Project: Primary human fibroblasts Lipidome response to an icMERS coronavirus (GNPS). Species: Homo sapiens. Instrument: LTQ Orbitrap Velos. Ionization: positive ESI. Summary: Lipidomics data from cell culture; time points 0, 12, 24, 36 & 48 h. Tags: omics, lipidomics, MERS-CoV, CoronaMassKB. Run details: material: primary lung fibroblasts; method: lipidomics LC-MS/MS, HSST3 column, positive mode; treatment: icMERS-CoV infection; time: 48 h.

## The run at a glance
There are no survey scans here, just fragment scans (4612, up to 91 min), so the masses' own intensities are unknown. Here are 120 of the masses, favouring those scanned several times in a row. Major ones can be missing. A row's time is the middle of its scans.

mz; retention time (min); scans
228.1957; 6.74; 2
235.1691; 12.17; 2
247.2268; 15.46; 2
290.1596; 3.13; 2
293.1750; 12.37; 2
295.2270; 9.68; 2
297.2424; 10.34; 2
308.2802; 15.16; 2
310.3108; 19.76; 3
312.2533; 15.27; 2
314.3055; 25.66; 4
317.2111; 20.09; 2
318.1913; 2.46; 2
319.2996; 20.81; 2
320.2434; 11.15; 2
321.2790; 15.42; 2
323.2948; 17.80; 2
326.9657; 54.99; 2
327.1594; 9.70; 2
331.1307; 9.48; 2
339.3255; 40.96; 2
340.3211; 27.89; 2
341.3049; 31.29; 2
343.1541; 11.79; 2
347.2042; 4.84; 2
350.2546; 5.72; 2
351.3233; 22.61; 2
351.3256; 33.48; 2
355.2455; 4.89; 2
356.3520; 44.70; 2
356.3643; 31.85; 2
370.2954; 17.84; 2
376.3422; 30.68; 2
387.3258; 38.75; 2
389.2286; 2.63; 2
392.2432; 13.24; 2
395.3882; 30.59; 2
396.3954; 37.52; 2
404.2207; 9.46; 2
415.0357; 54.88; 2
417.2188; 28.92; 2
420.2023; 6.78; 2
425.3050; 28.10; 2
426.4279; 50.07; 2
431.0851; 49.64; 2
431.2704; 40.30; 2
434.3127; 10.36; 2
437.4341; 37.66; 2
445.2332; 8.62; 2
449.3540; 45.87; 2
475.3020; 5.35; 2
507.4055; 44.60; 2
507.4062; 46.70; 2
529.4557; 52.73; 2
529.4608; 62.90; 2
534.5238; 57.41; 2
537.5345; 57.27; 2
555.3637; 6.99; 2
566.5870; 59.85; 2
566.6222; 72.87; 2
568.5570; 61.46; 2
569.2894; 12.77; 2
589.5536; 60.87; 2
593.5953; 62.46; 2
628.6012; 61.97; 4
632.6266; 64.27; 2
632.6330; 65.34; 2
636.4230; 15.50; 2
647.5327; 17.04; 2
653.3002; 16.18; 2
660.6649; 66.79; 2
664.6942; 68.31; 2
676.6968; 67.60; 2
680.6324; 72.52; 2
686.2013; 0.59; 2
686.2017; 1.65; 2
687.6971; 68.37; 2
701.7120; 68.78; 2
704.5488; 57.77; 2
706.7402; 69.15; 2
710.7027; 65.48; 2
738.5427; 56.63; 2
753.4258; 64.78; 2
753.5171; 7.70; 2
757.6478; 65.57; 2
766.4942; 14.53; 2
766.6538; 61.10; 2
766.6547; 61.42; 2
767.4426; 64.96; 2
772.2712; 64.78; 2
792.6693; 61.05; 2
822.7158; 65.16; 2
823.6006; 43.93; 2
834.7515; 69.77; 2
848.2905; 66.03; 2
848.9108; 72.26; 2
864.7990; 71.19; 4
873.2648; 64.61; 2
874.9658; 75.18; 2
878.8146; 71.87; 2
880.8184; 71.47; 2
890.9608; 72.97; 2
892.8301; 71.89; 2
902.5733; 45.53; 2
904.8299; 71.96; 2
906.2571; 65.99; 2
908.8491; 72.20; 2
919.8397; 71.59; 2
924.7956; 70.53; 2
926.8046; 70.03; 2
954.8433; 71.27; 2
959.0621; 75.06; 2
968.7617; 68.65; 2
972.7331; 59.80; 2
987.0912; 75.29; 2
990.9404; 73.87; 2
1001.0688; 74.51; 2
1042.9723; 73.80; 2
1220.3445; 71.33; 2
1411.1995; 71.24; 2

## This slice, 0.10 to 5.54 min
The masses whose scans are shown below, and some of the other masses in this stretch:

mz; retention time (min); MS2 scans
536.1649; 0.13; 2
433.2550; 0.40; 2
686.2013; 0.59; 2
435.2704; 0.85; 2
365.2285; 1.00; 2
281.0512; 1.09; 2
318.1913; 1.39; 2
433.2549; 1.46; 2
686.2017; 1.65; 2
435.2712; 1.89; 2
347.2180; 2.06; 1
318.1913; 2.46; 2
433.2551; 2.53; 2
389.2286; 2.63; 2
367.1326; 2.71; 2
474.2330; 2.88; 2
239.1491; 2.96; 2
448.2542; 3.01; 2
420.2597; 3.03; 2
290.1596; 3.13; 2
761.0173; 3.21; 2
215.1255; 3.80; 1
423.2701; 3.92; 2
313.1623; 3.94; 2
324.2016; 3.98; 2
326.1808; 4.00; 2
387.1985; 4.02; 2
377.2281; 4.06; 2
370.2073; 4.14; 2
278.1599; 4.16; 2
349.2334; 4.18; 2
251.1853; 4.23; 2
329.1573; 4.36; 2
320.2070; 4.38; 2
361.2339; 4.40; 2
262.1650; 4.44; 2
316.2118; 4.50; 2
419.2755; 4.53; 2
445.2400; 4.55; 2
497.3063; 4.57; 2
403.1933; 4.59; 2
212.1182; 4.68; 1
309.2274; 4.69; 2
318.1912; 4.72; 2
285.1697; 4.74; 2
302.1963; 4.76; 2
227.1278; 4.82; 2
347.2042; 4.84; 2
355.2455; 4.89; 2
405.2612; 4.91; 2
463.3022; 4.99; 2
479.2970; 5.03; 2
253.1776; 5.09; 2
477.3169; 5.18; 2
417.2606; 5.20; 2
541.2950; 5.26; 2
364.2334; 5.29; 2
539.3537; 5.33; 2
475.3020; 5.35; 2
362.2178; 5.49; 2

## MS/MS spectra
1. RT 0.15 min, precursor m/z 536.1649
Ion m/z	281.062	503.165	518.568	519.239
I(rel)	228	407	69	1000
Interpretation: Reads as siloxane background ion. This scan alone may not settle the call. Confidence 0.93.

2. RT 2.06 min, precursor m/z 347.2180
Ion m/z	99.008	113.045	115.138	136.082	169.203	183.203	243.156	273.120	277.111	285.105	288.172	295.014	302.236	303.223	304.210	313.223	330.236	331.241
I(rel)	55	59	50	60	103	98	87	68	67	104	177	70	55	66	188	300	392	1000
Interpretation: Losses from the precursor: HNCO to 304.210. Low-mass fragments fit 99.008 C4H3O3+. No formula scored well. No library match.

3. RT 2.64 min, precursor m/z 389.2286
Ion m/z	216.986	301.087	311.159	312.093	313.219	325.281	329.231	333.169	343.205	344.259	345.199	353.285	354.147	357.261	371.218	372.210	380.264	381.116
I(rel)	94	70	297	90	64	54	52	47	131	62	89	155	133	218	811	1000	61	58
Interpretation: Best ion formula, uncertain: C21H34NaO5+. Some main peaks are unassigned, so the spectrum may be mixed.

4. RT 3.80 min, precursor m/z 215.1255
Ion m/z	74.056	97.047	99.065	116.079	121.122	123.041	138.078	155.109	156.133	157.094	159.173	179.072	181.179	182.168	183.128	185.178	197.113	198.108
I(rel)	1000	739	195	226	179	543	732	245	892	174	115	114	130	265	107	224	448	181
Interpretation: Best ion formula, uncertain: C11H19O4+. The call may need more than this one scan. Some main peaks are unassigned, so the spectrum may be mixed.

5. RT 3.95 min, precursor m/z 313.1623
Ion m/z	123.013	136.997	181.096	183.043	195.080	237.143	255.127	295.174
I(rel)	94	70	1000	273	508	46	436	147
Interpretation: Best ion formula, uncertain: C14H26NaO6+. This scan alone may not settle the call. Some main peaks are unassigned, so the spectrum may be mixed.

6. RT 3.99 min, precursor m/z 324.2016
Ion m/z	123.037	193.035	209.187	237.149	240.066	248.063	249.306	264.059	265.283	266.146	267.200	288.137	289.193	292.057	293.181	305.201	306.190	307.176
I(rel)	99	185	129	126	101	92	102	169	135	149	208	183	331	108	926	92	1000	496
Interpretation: Losses from the precursor: NH3 to 307.176, H2O to 306.190. Tentative formulas, best first: C14H30NO7+ 0.70. If right, neutral C14H29NO7, [M+H]+. Under C14H30NO7+: fragments: 307.176 C14H27O7+, 306.190 C14H28NO6+. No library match.

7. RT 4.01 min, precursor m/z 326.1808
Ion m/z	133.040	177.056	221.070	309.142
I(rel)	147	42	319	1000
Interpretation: Ion formula C13H28NO8+; adduct and structure open. This scan alone may not settle the call.

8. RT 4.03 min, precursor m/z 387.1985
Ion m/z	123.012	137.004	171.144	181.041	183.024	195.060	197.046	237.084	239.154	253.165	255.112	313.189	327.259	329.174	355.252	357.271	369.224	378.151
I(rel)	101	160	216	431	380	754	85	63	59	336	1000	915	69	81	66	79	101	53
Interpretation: Best ion formula, uncertain: C17H32NaO8+. This scan alone may not settle the call. Some main peaks are unassigned, so the spectrum may be mixed.

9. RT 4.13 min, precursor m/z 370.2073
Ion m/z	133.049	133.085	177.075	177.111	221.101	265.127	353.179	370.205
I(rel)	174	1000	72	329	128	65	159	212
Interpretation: Losses from the precursor: NH3 to 353.179. Tentative formulas, best first: C15H32NO9+ 0.62. If right, neutral C15H28O9, [M+NH4]+. Under C15H32NO9+: assigned product ions: 353.179 C15H29O9+, 265.127 C11H21O7+, 221.101 C9H17O6+, 177.111 C8H17O4+, 177.075 C7H13O5+, 133.085 C6H13O3+, 133.049 C5H9O4+. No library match.

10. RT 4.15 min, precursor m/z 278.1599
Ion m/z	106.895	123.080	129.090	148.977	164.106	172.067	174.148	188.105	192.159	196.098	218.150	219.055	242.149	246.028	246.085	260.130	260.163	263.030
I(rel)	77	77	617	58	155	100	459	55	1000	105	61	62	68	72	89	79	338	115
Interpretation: Losses from the precursor: C3H2O3 to 192.159. Tentative formulas, best first: C12H24NO6+ 0.49. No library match.

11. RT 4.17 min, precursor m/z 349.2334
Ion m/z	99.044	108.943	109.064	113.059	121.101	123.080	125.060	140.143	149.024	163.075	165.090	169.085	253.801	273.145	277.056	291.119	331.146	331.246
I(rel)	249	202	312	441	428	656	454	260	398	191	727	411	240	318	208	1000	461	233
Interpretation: Low-mass fragments fit 140.143 C9H18N+, 121.101 C9H13+. No formula scored well. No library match.

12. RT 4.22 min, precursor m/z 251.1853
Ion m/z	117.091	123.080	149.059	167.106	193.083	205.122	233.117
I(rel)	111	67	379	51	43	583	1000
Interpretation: Best ion formula, uncertain: C12H27O5+. Some main peaks are unassigned, so the spectrum may be mixed.

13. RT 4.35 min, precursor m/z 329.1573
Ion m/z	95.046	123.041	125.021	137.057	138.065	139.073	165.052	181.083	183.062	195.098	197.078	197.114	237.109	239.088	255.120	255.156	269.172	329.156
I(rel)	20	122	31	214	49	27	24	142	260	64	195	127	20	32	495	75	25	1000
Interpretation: Losses from the precursor: C2H2O3 to 255.156, C5H8O4 to 197.114. Tentative formulas, best first: C14H26NaO7+ 0.11. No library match.

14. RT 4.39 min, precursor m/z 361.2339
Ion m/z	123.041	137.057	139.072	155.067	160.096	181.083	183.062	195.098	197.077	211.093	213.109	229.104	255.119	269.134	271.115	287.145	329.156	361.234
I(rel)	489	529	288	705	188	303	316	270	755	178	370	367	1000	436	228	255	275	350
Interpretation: Best ion formula, uncertain: C17H33N2O6+. This ion alone may not settle the call.

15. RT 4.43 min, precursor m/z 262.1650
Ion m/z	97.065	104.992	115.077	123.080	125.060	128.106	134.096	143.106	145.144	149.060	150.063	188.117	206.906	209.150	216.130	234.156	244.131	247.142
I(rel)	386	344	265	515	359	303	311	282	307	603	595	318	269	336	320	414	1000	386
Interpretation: Low-mass fragments fit 145.144 C6H17N4+, 97.065 C6H9O+. No formula scored well. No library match.

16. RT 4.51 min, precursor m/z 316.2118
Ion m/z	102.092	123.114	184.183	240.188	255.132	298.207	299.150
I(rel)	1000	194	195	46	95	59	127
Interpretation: Ion C16H30NO5+, likely [M+H]+ of C16H29NO5; structure open. This scan alone may not settle the call. Confidence 0.85.
Structure candidates for C16H29NO5 [M+H]+, most likely first: 9% COC(=O)CCC(=O)OCCN1C(C)(C)CC(O)CC1(C)C; 3% CC1(C)CC(OC(=O)CCCC(=O)O)CC(C)(C)N1CCO (in silico); 88% something else
Annotated peaks: m/z 102.092 C5H12NO+

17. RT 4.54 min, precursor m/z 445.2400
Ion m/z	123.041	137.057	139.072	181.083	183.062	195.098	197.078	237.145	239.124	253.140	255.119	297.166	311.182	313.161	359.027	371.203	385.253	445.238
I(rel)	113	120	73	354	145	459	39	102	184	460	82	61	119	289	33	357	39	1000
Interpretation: Best ion formula, uncertain: C20H38NaO9+. Confidence 0.69.
Annotated peaks: m/z 445.238 C20H38NaO9+ precursor; m/z 313.161 C14H26NaO6+; m/z 311.182 C15H28NaO5+; m/z 297.166 C14H26NaO5+; m/z 255.119 C11H20NaO5+; m/z 253.140 C12H22NaO4+; m/z 239.124 C11H20NaO4+; m/z 237.145 C12H22NaO3+; m/z 197.078 C8H14NaO4+; m/z 195.098 C9H16NaO3+; m/z 183.062 C7H12NaO4+; m/z 181.083 C8H14NaO3+; m/z 139.072 C6H12NaO2+; m/z 137.057 C6H10NaO2+; m/z 123.041 C5H8NaO2+

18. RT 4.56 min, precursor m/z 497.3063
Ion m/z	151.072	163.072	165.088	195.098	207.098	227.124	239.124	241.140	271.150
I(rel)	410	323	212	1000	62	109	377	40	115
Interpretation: Tentative formulas, best first: C25H46NaO8+ 0.25. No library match.

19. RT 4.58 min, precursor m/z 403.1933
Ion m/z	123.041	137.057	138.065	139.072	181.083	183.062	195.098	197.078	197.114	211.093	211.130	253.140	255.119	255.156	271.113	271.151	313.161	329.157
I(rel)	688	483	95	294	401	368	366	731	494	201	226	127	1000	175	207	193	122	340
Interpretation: Ion C17H32NaO9+, likely [M+Na]+ of C17H32O9; structure open. Confidence 0.76.
Annotated peaks: m/z 271.151 C12H24NaO5+; m/z 271.113 C11H20NaO6+; m/z 255.156 C12H24NaO4+; m/z 255.119 C11H20NaO5+; m/z 253.140 C12H22NaO4+; m/z 211.130 C10H20NaO3+; m/z 211.093 C9H16NaO4+; m/z 197.114 C9H18NaO3+; m/z 197.078 C8H14NaO4+; m/z 195.098 C9H16NaO3+; m/z 183.062 C7H12NaO4+; m/z 181.083 C8H14NaO3+; m/z 139.072 C6H12NaO2+; m/z 137.057 C6H10NaO2+; m/z 123.041 C5H8NaO2+

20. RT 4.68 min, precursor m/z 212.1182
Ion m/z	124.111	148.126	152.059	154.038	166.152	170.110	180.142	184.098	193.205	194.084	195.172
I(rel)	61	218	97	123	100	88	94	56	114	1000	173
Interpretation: Best ion formula, uncertain: C13H14N3+. Confidence 0.68.
Structure candidates for C13H13N3 [M+H]+, most likely first: 12% Varenicline, c1cnc2cc3c(cc2n1)C1CNCC3C1; 88% something else
Annotated peaks: m/z 194.084 C13H10N2+•

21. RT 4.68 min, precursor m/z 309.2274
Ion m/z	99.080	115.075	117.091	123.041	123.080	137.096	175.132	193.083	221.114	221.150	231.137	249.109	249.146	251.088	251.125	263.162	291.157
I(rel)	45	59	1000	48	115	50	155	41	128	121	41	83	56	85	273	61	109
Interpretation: [M+H]+ of C15H32O6; a weak lead is PPG (5), CC(O)COC(C)COC(C)COC(C)COC(C)CO or something close to it. Confidence 0.52. Likely class: Organooxygen compounds.
Structure candidates for C15H32O6 [M+H]+, most likely first: 14% PPG (5), CC(O)COC(C)COC(C)COC(C)COC(C)CO; 11% OCCCOCCCOCCCOCCCOCCCO; 4% COC(C)COCC(C)OCCOC(C)COCC(C)O; 71% something else
Annotated peaks: m/z 175.132 C9H19O3+; m/z 137.096 C9H13O+; m/z 123.080 C8H11O+; m/z 117.091 C6H13O2+; m/z 115.075 C6H11O2+; m/z 99.080 C6H11O+

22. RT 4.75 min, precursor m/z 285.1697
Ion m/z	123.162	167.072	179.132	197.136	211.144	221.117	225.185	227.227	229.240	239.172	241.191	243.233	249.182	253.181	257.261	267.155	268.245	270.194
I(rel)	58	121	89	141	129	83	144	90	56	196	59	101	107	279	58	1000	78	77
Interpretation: Best ion formula, uncertain: C15H25O5+. This scan alone may not settle the call.

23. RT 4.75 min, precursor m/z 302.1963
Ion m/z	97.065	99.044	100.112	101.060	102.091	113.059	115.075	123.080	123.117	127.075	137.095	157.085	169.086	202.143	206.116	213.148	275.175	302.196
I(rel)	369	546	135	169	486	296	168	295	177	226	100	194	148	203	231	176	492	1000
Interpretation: Best ion formula, uncertain: C15H28NO5+. This scan alone may not settle the call. Confidence 0.89.
Annotated peaks: m/z 302.196 C15H28NO5+ precursor; m/z 213.148 C12H21O3+ loss of C3H7NO2; m/z 206.116 C12H16NO2+; m/z 202.143 C10H20NO3+; m/z 169.086 C9H13O3+; m/z 157.085 C8H13O3+; m/z 137.095 C9H13O+; m/z 127.075 C7H11O2+; m/z 123.117 C9H15+; m/z 123.080 C8H11O+; m/z 115.075 C6H11O2+; m/z 113.059 C6H9O2+; m/z 102.091 C5H12NO+; m/z 101.060 C5H9O2+; m/z 100.112 C6H14N+; m/z 99.044 C5H7O2+; m/z 97.065 C6H9O+

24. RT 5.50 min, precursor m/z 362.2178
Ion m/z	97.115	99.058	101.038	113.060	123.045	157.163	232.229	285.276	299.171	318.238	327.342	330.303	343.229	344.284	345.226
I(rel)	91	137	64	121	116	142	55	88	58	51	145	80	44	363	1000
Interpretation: Ion formula C17H32NO7+; adduct and structure open. This scan alone may not settle the call. Some main peaks are unassigned, so the spectrum may be mixed.

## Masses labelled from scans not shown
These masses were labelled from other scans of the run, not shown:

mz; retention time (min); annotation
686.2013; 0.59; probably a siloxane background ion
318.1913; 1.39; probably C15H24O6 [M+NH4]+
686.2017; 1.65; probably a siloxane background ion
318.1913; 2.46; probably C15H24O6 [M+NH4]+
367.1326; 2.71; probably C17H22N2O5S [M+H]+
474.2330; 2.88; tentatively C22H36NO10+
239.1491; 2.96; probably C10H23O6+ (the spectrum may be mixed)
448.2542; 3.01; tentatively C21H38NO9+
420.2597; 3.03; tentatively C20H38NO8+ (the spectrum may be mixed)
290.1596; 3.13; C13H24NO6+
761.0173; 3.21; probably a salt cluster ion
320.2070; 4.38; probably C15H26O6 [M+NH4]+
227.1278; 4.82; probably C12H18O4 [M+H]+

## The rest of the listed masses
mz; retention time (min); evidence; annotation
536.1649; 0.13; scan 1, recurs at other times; probably a siloxane background ion (perhaps background, or a peak's tail)
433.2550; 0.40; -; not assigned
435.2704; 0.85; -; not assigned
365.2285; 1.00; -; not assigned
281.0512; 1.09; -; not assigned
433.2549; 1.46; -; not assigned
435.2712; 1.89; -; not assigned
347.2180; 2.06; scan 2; not assigned
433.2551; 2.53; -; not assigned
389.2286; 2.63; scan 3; tentatively C21H34NaO5+ (the spectrum may be mixed)
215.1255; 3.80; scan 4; tentatively C11H19O4+ (the spectrum may be mixed)
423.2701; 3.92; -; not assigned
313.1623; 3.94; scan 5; tentatively C14H26NaO6+ (the spectrum may be mixed)
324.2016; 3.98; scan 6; not assigned
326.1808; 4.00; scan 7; probably C13H28NO8+
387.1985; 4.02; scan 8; tentatively C17H32NaO8+ (the spectrum may be mixed)
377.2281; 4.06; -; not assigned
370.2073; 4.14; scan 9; not assigned
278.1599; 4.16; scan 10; not assigned
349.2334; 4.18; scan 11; not assigned
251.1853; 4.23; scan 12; tentatively C12H27O5+ (the spectrum may be mixed)
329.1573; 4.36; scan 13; not assigned
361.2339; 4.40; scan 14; tentatively C17H33N2O6+
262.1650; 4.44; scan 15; not assigned
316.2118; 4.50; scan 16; probably C16H29NO5 [M+H]+
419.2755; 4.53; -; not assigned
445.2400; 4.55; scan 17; tentatively C20H38NaO9+
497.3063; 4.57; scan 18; not assigned
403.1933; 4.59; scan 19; probably C17H32O9 [M+Na]+
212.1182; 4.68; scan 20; tentatively C13H14N3+
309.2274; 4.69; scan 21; tentatively PPG (5) or an isomer, C15H32O6 [M+H]+, usually a lab contaminant
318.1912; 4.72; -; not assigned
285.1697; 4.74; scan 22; tentatively C15H25O5+
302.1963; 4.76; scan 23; tentatively C15H28NO5+
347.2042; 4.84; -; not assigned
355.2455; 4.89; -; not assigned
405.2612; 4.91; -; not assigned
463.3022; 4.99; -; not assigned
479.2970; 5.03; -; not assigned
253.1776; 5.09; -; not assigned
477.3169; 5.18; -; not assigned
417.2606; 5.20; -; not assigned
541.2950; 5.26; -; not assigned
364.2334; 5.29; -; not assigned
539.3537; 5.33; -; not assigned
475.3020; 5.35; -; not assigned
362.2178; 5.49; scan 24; probably C17H32NO7+ (the spectrum may be mixed)